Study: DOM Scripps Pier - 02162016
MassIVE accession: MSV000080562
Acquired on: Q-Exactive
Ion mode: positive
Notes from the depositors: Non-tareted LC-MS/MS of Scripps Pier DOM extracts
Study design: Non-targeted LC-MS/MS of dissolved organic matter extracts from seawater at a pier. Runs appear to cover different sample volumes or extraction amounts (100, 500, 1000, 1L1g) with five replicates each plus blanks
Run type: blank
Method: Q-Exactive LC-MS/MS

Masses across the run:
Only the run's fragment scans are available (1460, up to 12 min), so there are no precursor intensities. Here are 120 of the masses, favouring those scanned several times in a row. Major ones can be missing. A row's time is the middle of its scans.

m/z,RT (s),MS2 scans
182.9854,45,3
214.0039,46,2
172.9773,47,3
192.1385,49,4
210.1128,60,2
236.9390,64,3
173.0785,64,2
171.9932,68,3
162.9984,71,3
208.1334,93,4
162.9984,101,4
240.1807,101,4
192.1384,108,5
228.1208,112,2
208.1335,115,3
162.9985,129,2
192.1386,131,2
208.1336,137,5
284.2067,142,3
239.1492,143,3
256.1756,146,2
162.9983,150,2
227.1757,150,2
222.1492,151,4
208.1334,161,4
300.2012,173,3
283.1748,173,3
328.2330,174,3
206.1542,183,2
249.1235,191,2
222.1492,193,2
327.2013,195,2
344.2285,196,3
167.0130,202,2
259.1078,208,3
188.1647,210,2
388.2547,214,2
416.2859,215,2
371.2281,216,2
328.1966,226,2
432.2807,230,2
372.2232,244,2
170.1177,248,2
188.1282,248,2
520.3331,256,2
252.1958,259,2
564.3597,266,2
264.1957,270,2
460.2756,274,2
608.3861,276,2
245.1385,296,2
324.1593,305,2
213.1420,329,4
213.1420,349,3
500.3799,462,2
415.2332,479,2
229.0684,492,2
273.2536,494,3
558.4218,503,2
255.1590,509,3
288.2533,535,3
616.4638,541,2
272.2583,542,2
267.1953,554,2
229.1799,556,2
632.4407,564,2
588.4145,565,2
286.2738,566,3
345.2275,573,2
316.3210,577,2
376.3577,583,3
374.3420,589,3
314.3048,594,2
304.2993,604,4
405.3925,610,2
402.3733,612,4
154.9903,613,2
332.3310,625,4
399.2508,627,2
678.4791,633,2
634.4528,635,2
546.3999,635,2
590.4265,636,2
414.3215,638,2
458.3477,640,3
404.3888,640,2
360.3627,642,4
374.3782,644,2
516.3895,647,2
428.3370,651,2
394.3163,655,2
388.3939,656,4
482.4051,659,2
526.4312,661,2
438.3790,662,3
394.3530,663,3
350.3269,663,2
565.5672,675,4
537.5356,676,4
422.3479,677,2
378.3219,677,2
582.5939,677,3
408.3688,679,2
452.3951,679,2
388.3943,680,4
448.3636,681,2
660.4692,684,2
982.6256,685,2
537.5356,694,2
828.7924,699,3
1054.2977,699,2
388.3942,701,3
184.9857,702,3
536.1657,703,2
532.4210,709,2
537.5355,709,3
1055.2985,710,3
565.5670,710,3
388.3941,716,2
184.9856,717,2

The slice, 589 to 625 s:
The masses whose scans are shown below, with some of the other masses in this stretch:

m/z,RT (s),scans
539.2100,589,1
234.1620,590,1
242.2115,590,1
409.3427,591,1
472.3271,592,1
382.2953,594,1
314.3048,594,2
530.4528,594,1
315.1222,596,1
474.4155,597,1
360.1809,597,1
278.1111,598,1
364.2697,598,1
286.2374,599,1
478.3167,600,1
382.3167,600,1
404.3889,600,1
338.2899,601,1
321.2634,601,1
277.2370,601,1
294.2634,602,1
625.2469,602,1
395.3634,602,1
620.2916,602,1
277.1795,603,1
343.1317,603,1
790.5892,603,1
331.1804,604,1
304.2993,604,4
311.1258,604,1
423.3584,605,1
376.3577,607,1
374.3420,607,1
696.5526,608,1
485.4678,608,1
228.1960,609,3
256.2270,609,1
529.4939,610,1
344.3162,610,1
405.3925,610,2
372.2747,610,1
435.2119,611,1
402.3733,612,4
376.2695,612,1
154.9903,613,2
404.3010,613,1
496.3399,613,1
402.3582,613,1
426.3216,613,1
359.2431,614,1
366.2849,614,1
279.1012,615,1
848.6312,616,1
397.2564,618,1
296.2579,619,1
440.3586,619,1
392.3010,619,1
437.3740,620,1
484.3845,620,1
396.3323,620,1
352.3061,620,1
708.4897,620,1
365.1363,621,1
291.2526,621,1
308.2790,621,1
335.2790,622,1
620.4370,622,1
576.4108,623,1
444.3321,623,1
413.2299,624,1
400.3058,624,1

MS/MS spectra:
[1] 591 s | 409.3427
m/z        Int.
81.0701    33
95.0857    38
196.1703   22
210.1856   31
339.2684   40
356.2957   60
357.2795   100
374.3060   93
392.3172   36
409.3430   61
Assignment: Ion formula probably C24H45N2O3+. Confidence 0.81.
Peaks: 409.3430: precursor; 392.3172: C24H42NO3+ (NH3 lost); 374.3060: C24H40NO2+ (H2O + NH3 lost); 356.2957: C24H38NO+ (2 H2O + NH3 lost); 210.1856: C13H24NO+ (C11H21NO2 lost); 196.1703: C12H22NO+; 95.0857: C7H11+; 81.0701: C6H9+

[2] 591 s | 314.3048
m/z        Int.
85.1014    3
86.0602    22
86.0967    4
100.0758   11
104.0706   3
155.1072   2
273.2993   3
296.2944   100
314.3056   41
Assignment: Likely formula C19H39NO2 ([M+H]+, ion C19H40NO2+). Confidence 0.88.
Peaks: 314.3056: precursor; 296.2944: C19H38NO+ (H2O lost); 100.0758: C5H10NO+; 86.0967: C5H12N+; 86.0602: C4H8NO+

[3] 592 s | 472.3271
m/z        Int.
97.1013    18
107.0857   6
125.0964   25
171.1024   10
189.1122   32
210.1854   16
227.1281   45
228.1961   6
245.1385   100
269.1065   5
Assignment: Ion formula probably C25H46NO7+. Confidence 0.53.
Peaks: 245.1385: C12H21O5+; 228.1961: C13H26NO2+; 227.1281: C12H19O4+; 210.1854: C13H24NO+; 189.1122: C9H17O4+; 171.1024: C9H15O3+; 125.0964: C8H13O+; 107.0857: C8H11+; 97.1013: C7H13+

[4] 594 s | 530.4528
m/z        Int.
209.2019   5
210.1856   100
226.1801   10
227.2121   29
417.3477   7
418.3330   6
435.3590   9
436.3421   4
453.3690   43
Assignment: Ranked ion formulas (unconfirmed): C29H60N3O5+, score 0.25. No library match.

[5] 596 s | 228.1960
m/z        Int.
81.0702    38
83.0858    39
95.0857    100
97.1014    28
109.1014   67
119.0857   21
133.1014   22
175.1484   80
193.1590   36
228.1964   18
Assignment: Ion formula C13H26NO2+; adduct and structure open. Confidence 1.00.
Peaks: 228.1964: precursor; 193.1590: C13H21O+ (H2O + NH3 lost); 175.1484: C13H19+ (2 H2O + NH3 lost); 133.1014: C10H13+; 119.0857: C9H11+; 109.1014: C8H13+ (C5H13NO2 lost); 97.1014: C7H13+ (C6H13NO2 lost); 95.0857: C7H11+ (C6H15NO2 lost); 83.0858: C6H11+ (C7H15NO2 lost); 81.0702: C6H9+ (C7H17NO2 lost)

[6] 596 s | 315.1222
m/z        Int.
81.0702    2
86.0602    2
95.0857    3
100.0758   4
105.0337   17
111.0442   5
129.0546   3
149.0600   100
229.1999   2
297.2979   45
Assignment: [M+H]+ of C18H18O5; best candidate, uncertain: Diethylene glycol dibenzoate, O=C(OCCOCCOC(=O)c1ccccc1)c1ccccc1. Confidence 0.63.
Chance of each structure for C18H18O5 [M+H]+: 0.63 Diethylene glycol dibenzoate, O=C(OCCOCCOC(=O)c1ccccc1)c1ccccc1; 0.37 none of these
Peaks: 149.0600: C9H9O2+ (C9H10O3 lost); 111.0442: C6H7O2+; 105.0337: C7H5O+

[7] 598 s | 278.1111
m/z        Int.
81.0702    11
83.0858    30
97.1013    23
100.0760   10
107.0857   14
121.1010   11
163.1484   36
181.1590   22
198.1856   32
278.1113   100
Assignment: Likely formula C12H24BrNO ([M+H]+, ion C12H25BrNO+). Confidence 0.70.
Chance of each structure for C12H24BrNO [M+H]+: 0.37 12-bromododecanamide, NC(=O)CCCCCCCCCCCBr; 0.63 none of these
Peaks: 278.1113: precursor; 198.1856: C12H24NO+ (HBr lost); 121.1010: C9H13+; 107.0857: C8H11+; 100.0760: C5H10NO+ (C7H15Br lost); 97.1013: C7H13+ (C5H12BrNO lost); 83.0858: C6H11+ (C6H14BrNO lost); 81.0702: C6H9+

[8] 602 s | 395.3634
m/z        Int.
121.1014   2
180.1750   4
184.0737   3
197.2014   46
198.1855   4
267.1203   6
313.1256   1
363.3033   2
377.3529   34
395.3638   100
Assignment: Ion formula probably C24H47N2O2+. Confidence 0.78.
Peaks: 395.3638: precursor; 377.3529: C24H45N2O+ (H2O lost); 198.1855: C12H24NO+ (C12H23NO lost); 197.2014: C12H25N2+ (C12H22O2 lost); 180.1750: C12H22N+; 121.1014: C9H13+

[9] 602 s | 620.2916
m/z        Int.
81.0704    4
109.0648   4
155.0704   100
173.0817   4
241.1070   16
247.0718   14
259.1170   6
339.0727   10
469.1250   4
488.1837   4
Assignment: Likely formula C28H42O14 ([M+NH4]+, ion C28H46NO14+). Confidence 0.72.
Chance of each structure for C28H42O14 [M+NH4]+: 0.46 CC1CC(=O)OC(C)CC(=O)OC(C)CC(=O)OC(C)CC(=O)OC(C)CC(=O)OC(C)CC(=O)OC(C)CC(=O)O1; 0.13 CCC1OC(=O)C(CC)OC(=O)C(CC)OC(=O)C(CC)OC(=O)C(CC)OC(=O)C(CC)OC(=O)C(CC)OC1=O; 0.41 none of these
Peaks: 339.0727: C15H15O9+; 259.1170: C12H19O6+; 241.1070: C12H17O5+; 173.0817: C8H13O4+; 155.0704: C8H11O3+; 109.0648: C7H9O+

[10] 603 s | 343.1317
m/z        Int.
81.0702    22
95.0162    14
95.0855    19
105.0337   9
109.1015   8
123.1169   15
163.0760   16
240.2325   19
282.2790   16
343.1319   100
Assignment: Small ions: 123.1169 C9H15+, 109.1015 C8H13+, 95.0855 C7H11+, 81.0702 C6H9+. No confident formula. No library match.

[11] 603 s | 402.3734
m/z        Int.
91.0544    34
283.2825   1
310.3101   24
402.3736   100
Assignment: Likely formula C27H47NO ([M+H]+, ion C27H48NO+). Confidence 0.72.
Chance of each structure: 0.11 N-benzylicosanamide, CCCCCCCCCCCCCCCCCCCC(=O)NCc1ccccc1 as [M+H]+; 0.04 4-benzyl-4-hexadecylmorpholin-4-ium, CCCCCCCCCCCCCCCC[N+]1(Cc2ccccc2)CCOCC1 as [M]+; 0.04 benzyl-[(12R)-12-hydroxyoctadec-9-enyl]-dimethylazanium, CCCCCCC(O)CC=CCCCCCCCC[N+](C)(C)Cc1ccccc1 as [M]+; 0.04 benzyl-dimethyl-octadecanoylazanium, CCCCCCCCCCCCCCCCCC(=O)[N+](C)(C)Cc1ccccc1 as [M]+; 0.77 none of these
Peaks: 402.3736: precursor; 310.3101: C20H40NO+ (C7H8 lost); 91.0544: C7H7+

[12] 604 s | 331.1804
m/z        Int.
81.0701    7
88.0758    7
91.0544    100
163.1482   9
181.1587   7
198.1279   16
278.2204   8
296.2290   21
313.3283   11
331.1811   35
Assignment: Likely formula C22H22N2O ([M+H]+, ion C22H23N2O+). Confidence 0.88.
Peaks: 331.1811: precursor; 198.1279: C14H16N+ (C8H7NO lost); 91.0544: C7H7+; 88.0758: C4H10NO+; 81.0701: C6H9+

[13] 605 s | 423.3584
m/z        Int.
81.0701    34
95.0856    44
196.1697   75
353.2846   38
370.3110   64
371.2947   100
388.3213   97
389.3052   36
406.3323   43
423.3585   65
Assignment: Precursor loses NH3 to 406.3323, H2O + NH3 to 388.3213. Ranked ion formulas (unconfirmed): C25H47N2O3+, score 0.96. Top candidate: [M+H]+ of C25H46N2O3. If C25H47N2O3+: fragments: 406.3323 C25H44NO3+, 388.3213 C25H42NO2+, 370.3110 C25H40NO+, 196.1697 C12H22NO+, 95.0856 C7H11+, 81.0701 C6H9+. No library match.

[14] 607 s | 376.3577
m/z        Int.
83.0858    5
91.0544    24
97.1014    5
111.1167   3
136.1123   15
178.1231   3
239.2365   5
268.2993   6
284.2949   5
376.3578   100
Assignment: Likely formula C25H46NO ([M]+, ion C25H46NO+). Confidence 0.74.
Chance of each structure for C25H46NO [M]+: 0.09 CCCCCCCCCCCCCCCC(O)[N+](C)(C)Cc1ccccc1 (in silico); 0.05 CCCCCCCCCCCCC(O)CCC[N+](C)(C)Cc1ccccc1 (in silico); 0.04 benzyl-(2-hydroxyhexadecan-3-yl)-dimethylazanium, CCCCCCCCCCCCCC(C(C)O)[N+](C)(C)Cc1ccccc1; 0.03 benzyl-(2-hydroxyhexadecyl)-dimethylazanium, CCCCCCCCCCCCCCC(O)C[N+](C)(C)Cc1ccccc1; 0.79 none of these
Peaks: 376.3578: precursor; 284.2949: C18H38NO+ (C7H8 lost); 268.2993: C18H38N+ (C7H8O lost); 239.2365: C16H31O+ (C9H15N lost); 178.1231: C11H16NO+ (C14H30 lost); 136.1123: C9H14N+; 111.1167: C8H15+; 97.1014: C7H13+; 91.0544: C7H7+; 83.0858: C6H11+

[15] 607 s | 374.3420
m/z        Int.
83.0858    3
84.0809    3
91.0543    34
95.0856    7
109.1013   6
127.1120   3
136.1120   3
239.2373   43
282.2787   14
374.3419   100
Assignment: Likely formula C25H44NO ([M]+, ion C25H44NO+). Confidence 0.87.
Chance of each structure for C25H44NO [M]+: 0.15 CCCCCCCCCCCC(=O)CCCC[N+](C)(C)Cc1ccccc1 (in silico); 0.06 CCCCCCCCCCCCC(=O)CCC[N+](C)(C)Cc1ccccc1 (in silico); 0.79 none of these
Peaks: 374.3419: precursor; 282.2787: C18H36NO+ (C7H8 lost); 239.2373: C16H31O+ (C9H13N lost); 136.1120: C9H14N+; 127.1120: C8H15O+; 109.1013: C8H13+; 95.0856: C7H11+; 91.0543: C7H7+; 84.0809: C5H10N+; 83.0858: C6H11+

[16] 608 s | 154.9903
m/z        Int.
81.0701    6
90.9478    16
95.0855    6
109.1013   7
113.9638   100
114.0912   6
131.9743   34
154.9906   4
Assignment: Likely iron adduct ion: FeC4H7N2O+. Confidence 0.92.

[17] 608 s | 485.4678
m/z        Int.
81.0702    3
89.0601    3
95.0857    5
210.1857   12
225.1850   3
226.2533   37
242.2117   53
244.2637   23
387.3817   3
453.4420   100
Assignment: Ion formula C29H61N2O3+; adduct and structure open. Confidence 0.91.
Peaks: 453.4420: C28H57N2O2+ (CH4O lost); 244.2637: C15H34NO+; 242.2117: C14H28NO2+; 226.2533: C15H32N+; 210.1857: C13H24NO+; 95.0857: C7H11+

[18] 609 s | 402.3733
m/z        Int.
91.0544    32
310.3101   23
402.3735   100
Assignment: Likely formula C27H47NO ([M+H]+, ion C27H48NO+). Confidence 0.72.
Chance of each structure: 0.11 N-benzylicosanamide, CCCCCCCCCCCCCCCCCCCC(=O)NCc1ccccc1 as [M+H]+; 0.04 4-benzyl-4-hexadecylmorpholin-4-ium, CCCCCCCCCCCCCCCC[N+]1(Cc2ccccc2)CCOCC1 as [M]+; 0.04 benzyl-[(12R)-12-hydroxyoctadec-9-enyl]-dimethylazanium, CCCCCCC(O)CC=CCCCCCCCC[N+](C)(C)Cc1ccccc1 as [M]+; 0.04 benzyl-dimethyl-octadecanoylazanium, CCCCCCCCCCCCCCCCCC(=O)[N+](C)(C)Cc1ccccc1 as [M]+; 0.77 none of these
Peaks: 402.3735: precursor; 310.3101: C20H40NO+ (C7H8 lost); 91.0544: C7H7+

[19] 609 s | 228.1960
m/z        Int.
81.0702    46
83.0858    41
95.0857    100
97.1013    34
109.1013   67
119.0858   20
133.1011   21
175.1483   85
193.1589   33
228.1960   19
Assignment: Ion formula C13H26NO2+; adduct and structure open. Confidence 1.00.
Peaks: 228.1960: precursor; 193.1589: C13H21O+ (H2O + NH3 lost); 175.1483: C13H19+ (2 H2O + NH3 lost); 133.1011: C10H13+; 119.0858: C9H11+; 109.1013: C8H13+ (C5H13NO2 lost); 97.1013: C7H13+ (C6H13NO2 lost); 95.0857: C7H11+ (C6H15NO2 lost); 83.0858: C6H11+ (C7H15NO2 lost); 81.0702: C6H9+ (C7H17NO2 lost)

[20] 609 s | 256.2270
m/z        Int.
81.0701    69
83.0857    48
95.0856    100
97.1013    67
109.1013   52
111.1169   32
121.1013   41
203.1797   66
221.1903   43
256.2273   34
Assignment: Ion formula C15H30NO2+; adduct and structure open. Confidence 0.99.
Peaks: 256.2273: precursor; 221.1903: C15H25O+ (H2O + NH3 lost); 203.1797: C15H23+ (2 H2O + NH3 lost); 121.1013: C9H13+; 111.1169: C8H15+ (C7H15NO2 lost); 109.1013: C8H13+ (C7H17NO2 lost); 97.1013: C7H13+ (C8H17NO2 lost); 95.0856: C7H11+ (C8H19NO2 lost); 83.0857: C6H11+ (C9H19NO2 lost); 81.0701: C6H9+ (C9H21NO2 lost)

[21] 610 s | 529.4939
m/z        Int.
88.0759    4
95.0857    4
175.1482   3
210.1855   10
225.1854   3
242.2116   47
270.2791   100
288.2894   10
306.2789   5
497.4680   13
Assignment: Ion formula probably C31H65N2O4+. Confidence 0.53.
Peaks: 497.4680: C30H61N2O3+ (CH4O lost); 288.2894: C17H38NO2+; 270.2791: C17H36NO+; 242.2116: C14H28NO2+; 210.1855: C13H24NO+; 88.0759: C4H10NO+

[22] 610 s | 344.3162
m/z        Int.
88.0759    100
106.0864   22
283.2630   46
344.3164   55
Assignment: Tentatively N,N-bis(2-hydroxyethyl)hexadecanamide, CCCCCCCCCCCCCCCC(=O)N(CCO)CCO or a related isomer (C20H41NO3, [M+H]+). Confidence 0.65. Class: Fatty Acyls.
Peaks: 344.3164: precursor; 283.2630: C18H35O2+ (C2H7NO lost); 106.0864: C4H12NO2+; 88.0759: C4H10NO+

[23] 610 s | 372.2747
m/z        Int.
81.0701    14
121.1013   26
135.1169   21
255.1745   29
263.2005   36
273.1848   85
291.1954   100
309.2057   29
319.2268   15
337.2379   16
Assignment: Ion formula C20H38NO5+; adduct and structure open. Confidence 1.00.
Peaks: 337.2379: C20H33O4+ (H2O + NH3 lost); 319.2268: C20H31O3+ (2 H2O + NH3 lost); 309.2057: C18H29O4+; 291.1954: C18H27O3+; 273.1848: C18H25O2+; 263.2005: C17H27O2+; 255.1745: C18H23O+; 135.1169: C10H15+; 121.1013: C9H13+; 81.0701: C6H9+

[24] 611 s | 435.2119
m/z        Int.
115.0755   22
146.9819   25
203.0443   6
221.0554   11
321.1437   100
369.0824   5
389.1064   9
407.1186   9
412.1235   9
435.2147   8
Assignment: Likely formula C18H37O8P ([M+Na]+, ion C18H37NaO8P+). Confidence 0.96.
Chance of each structure for C18H37O8P [M+Na]+: 0.11 bis(2-butoxyethyl) 2-(4-oxobutoxy)ethyl phosphate, CCCCOCCOP(=O)(OCCOCCCC)OCCOCCCC=O; 0.08 CCCCOCCOP(=O)(OCCOCCCC)OCCOC(=O)CCC (in silico); 0.03 CCCCOCCOP(=O)(OCCOCCCC)OCCOC(=O)C(C)C (in silico); 0.78 none of these
Peaks: 435.2147: precursor; 321.1437: C12H27NaO6P+ (C6H10O2 lost); 221.0554: C6H15NaO5P+; 203.0443: C6H13NaO4P+; 146.9819: C2H5NaO4P+; 115.0755: C6H11O2+

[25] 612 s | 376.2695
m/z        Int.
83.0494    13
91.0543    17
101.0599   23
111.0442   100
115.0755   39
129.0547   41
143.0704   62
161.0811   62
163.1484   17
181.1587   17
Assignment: Likely formula C19H34O6 ([M+NH4]+, ion C19H38NO6+). Confidence 1.00.
Peaks: 181.1587: C12H21O+ (C7H17NO5 lost); 163.1484: C12H19+; 161.0811: C7H13O4+; 143.0704: C7H11O3+; 129.0547: C6H9O3+; 115.0755: C6H11O2+; 111.0442: C6H7O2+; 101.0599: C5H9O2+; 91.0543: C7H7+; 83.0494: C5H7O+

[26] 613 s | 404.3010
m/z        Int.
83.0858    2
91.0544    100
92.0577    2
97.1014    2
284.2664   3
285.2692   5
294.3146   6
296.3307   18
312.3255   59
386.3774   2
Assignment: Ion formula probably C21H42NO6+. This ion alone may not settle the call. Confidence 0.54.
Peaks: 91.0544: C7H7+

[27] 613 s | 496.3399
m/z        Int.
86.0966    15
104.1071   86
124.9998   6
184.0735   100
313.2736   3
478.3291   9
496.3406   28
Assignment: Level 3: LPC 16:0 | C24H50NO7P | [M+H]+.
Peaks: 496.3406: precursor; 478.3291: C24H49NO6P+ (H2O lost); 184.0735: C5H15NO4P+; 124.9998: C2H6O4P+; 104.1071: C5H14NO+; 86.0966: C5H12N+

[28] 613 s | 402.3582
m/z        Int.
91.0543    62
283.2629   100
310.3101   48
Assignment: Ion formula probably C23H48NO4+. Confidence 0.73.
Chance of each structure for C23H44O4 [M+NH4]+: 0.16 12-(oxan-2-yloxy)octadecanoic acid, CCCCCCC(CCCCCCCCCCC(=O)O)OC1CCCCO1; 0.84 none of these
Peaks: 310.3101: C20H40NO+ (C3H8O3 lost); 283.2629: C18H35O2+ (C5H13NO2 lost); 91.0543: C7H7+

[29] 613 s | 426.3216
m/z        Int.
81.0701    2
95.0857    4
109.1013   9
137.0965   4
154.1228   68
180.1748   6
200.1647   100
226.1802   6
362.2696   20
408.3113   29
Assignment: Likely formula C24H43NO5 ([M+H]+, ion C24H44NO5+). Confidence 0.90.
Peaks: 408.3113: C24H42NO4+ (H2O lost); 362.2696: C22H36NO3+; 226.1802: C13H24NO2+; 200.1647: C11H22NO2+; 180.1748: C12H22N+; 154.1228: C9H16NO+; 109.1013: C8H13+

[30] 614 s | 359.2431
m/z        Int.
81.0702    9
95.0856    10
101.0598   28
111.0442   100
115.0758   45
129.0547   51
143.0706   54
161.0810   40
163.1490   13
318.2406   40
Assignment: Comes out with scan 25, and the two masses fit one molecule, C19H34O6, as [M+NH4]+ there and [M+H]+ here. That would make the ion C19H35O6+.
Peaks: 163.1490: C12H19+ (C7H16O6 lost); 161.0810: C7H13O4+ (C12H22O2 lost); 143.0706: C7H11O3+; 129.0547: C6H9O3+; 115.0758: C6H11O2+; 111.0442: C6H7O2+; 101.0598: C5H9O2+; 95.0856: C7H11+; 81.0702: C6H9+

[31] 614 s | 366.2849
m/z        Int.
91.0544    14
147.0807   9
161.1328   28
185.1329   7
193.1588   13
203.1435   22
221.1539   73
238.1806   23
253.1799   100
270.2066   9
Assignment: Small ions: 161.1328 C12H17+, 91.0544 C7H7+. Ranked ion formulas (unconfirmed): C18H40NO6+, score 0.29. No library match.

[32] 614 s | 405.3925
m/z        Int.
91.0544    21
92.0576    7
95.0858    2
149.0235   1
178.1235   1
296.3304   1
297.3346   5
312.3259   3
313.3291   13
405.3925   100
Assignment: Small ions: 95.0858 C7H11+, 91.0544 C7H7+. Often a marker: 91.0544 (benzyl or tropylium); isomers are possible. No confident formula. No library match.

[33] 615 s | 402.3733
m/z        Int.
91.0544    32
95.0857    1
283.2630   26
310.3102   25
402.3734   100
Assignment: Ion formula C27H48NO+; adduct and structure open. Confidence 1.00.
Chance of each structure: 0.28 N-benzylicosanamide, CCCCCCCCCCCCCCCCCCCC(=O)NCc1ccccc1 as [M+H]+; 0.07 4-benzyl-4-hexadecylmorpholin-4-ium, CCCCCCCCCCCCCCCC[N+]1(Cc2ccccc2)CCOCC1 as [M]+; 0.06 benzyl-[(12R)-12-hydroxyoctadec-9-enyl]-dimethylazanium, CCCCCCC(O)CC=CCCCCCCCC[N+](C)(C)Cc1ccccc1 as [M]+; 0.06 benzyl-dimethyl-octadecanoylazanium, CCCCCCCCCCCCCCCCCC(=O)[N+](C)(C)Cc1ccccc1 as [M]+; 0.53 none of these
Peaks: 402.3734: precursor; 310.3102: C20H40NO+ (C7H8 lost); 91.0544: C7H7+

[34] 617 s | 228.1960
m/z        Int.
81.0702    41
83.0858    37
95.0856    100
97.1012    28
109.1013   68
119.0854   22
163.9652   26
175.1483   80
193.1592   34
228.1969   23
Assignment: Ion formula C13H26NO2+; adduct and structure open. Confidence 1.00.
Peaks: 228.1969: precursor; 193.1592: C13H21O+ (H2O + NH3 lost); 175.1483: C13H19+ (2 H2O + NH3 lost); 119.0854: C9H11+; 109.1013: C8H13+ (C5H13NO2 lost); 97.1012: C7H13+ (C6H13NO2 lost); 95.0856: C7H11+ (C6H15NO2 lost); 83.0858: C6H11+ (C7H15NO2 lost); 81.0702: C6H9+ (C7H17NO2 lost)

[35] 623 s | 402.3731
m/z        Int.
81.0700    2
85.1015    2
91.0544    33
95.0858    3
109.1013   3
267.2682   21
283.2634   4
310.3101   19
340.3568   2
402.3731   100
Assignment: Ion formula C27H48NO+; adduct and structure open. Confidence 1.00.
Chance of each structure for C27H48NO [M]+: 0.09 CCCCCCCCCCCCCCC(=O)CCC[N+](C)(C)Cc1ccccc1 (in silico); 0.04 CCCCCCCCCCCCCC(=O)CCCC[N+](C)(C)Cc1ccccc1 (in silico); 0.87 none of these
Peaks: 402.3731: precursor; 310.3101: C20H40NO+ (C7H8 lost); 267.2682: C18H35O+ (C9H13N lost); 109.1013: C8H13+; 95.0858: C7H11+; 91.0544: C7H7+; 85.1015: C6H13+; 81.0700: C6H9+

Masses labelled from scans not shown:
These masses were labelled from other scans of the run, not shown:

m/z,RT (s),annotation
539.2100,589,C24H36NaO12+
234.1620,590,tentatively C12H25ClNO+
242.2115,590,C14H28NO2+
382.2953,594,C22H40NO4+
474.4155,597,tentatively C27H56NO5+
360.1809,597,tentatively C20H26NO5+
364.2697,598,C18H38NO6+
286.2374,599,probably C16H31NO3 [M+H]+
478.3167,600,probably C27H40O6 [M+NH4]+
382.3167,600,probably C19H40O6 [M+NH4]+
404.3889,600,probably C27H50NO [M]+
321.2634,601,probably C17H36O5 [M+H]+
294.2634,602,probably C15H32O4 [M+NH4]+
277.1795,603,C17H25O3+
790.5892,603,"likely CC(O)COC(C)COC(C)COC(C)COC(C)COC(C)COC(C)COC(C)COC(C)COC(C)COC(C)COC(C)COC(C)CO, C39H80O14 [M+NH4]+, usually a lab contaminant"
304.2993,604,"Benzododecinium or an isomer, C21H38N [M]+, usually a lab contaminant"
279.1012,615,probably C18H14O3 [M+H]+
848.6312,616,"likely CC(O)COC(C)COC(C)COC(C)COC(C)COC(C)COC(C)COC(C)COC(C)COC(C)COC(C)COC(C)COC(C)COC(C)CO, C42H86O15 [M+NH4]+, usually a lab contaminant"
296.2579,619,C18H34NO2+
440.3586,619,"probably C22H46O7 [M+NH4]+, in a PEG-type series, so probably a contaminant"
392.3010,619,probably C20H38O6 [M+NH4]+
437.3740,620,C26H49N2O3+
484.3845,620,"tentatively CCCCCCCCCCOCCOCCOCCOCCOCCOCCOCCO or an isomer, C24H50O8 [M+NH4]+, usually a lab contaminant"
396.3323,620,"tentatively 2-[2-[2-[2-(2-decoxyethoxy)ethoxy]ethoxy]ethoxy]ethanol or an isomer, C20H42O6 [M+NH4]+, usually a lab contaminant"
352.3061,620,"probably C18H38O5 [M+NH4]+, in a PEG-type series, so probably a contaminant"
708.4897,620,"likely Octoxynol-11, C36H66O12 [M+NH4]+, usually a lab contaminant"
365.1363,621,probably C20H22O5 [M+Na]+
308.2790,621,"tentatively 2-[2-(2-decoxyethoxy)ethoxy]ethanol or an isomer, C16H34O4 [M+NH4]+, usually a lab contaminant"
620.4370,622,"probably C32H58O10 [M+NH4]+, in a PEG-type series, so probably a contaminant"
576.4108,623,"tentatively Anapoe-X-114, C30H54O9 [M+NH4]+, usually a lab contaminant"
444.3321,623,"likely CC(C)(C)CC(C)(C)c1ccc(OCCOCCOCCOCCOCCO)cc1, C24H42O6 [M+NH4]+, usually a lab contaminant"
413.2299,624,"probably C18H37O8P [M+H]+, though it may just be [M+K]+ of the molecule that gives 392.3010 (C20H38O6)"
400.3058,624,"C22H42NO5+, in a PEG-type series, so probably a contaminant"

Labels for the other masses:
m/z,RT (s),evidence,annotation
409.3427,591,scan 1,tentatively C24H45N2O3+
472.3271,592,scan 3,tentatively C25H46NO7+
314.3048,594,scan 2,probably C19H39NO2 [M+H]+
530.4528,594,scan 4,unknown
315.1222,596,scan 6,"tentatively Diethylene glycol dibenzoate, C18H18O5 [M+H]+, usually a lab contaminant"
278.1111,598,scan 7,probably C12H24BrNO [M+H]+
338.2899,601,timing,probably [M+NH4]+ of the molecule that gives 321.2634 (C17H36O5)
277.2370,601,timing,probably [M+H]+ of the molecule that gives 294.2634 (C15H32O4)
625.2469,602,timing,probably [M+Na]+ of the molecule that gives 620.2916 (C28H42O14)
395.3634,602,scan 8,tentatively C24H47N2O2+
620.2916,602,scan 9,probably C28H42O14 [M+NH4]+
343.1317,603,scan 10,unknown
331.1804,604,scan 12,probably C22H22N2O [M+H]+
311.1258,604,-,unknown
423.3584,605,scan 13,unknown
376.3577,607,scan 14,probably C25H46NO [M]+
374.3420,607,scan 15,probably C25H44NO [M]+
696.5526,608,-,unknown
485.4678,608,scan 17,C29H61N2O3+
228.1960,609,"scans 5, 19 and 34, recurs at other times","C13H26NO2+ (perhaps background, or a peak's tail)"
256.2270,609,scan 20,C15H30NO2+
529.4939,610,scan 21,tentatively C31H65N2O4+
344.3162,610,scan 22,"tentatively N,N-bis(2-hydroxyethyl)hexadecanamide or an isomer, C20H41NO3 [M+H]+, usually a lab contaminant"
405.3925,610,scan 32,unknown
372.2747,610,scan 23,C20H38NO5+
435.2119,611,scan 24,probably C18H37O8P [M+Na]+
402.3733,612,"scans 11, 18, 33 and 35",probably C27H47NO [M+H]+
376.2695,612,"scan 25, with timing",probably [M+NH4]+ of the molecule that gives 359.2431 (C19H34O6)
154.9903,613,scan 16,probably an iron adduct ion
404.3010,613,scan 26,tentatively C21H42NO6+
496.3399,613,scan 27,"LPC 16:0, C24H50NO7P [M+H]+"
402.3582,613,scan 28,tentatively C23H48NO4+
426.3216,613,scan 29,probably C24H43NO5 [M+H]+
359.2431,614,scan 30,probably C19H34O6 [M+H]+
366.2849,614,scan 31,unknown
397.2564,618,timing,probably [M+Na]+ of the molecule that gives 392.3010 (C20H38O6)
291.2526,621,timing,"probably [M+H]+ of the molecule that gives 308.2790 (tentatively 2-[2-(2-decoxyethoxy)ethoxy]ethanol or an isomer), usually a lab contaminant"
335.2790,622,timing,"probably [M+H]+ of the molecule that gives 352.3061 (C18H38O5), in a PEG-type series, so probably a contaminant"

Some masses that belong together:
- At 601 s, 2 masses probably come from one molecule, C17H36O5: 321.2634 [M+H]+ and 338.2899 [M+NH4]+.
- At 602 s, 2 masses probably come from one molecule, C15H32O4: 294.2634 [M+NH4]+ and 277.2370 [M+H]+.
- At 602 s, 2 masses probably come from one molecule, C28H42O14: 620.2916 [M+NH4]+ and 625.2469 [M+Na]+.
- At 614 s, 2 masses probably come from one molecule, C19H34O6: 359.2431 [M+H]+ and 376.2695 [M+NH4]+.
- At 619 s, 2 masses probably come from one molecule, C20H38O6: 392.3010 [M+NH4]+ and 397.2564 [M+Na]+.
- At 620 s, 2 masses probably come from one molecule, C18H38O5, in a PEG-type series, so probably a contaminant: 352.3061 [M+NH4]+ and 335.2790 [M+H]+.
- At 621 s, 2 masses probably come from one molecule, tentatively 2-[2-(2-decoxyethoxy)ethoxy]ethanol or an isomer (C16H34O4), usually a lab contaminant: 308.2790 [M+NH4]+ and 291.2526 [M+H]+.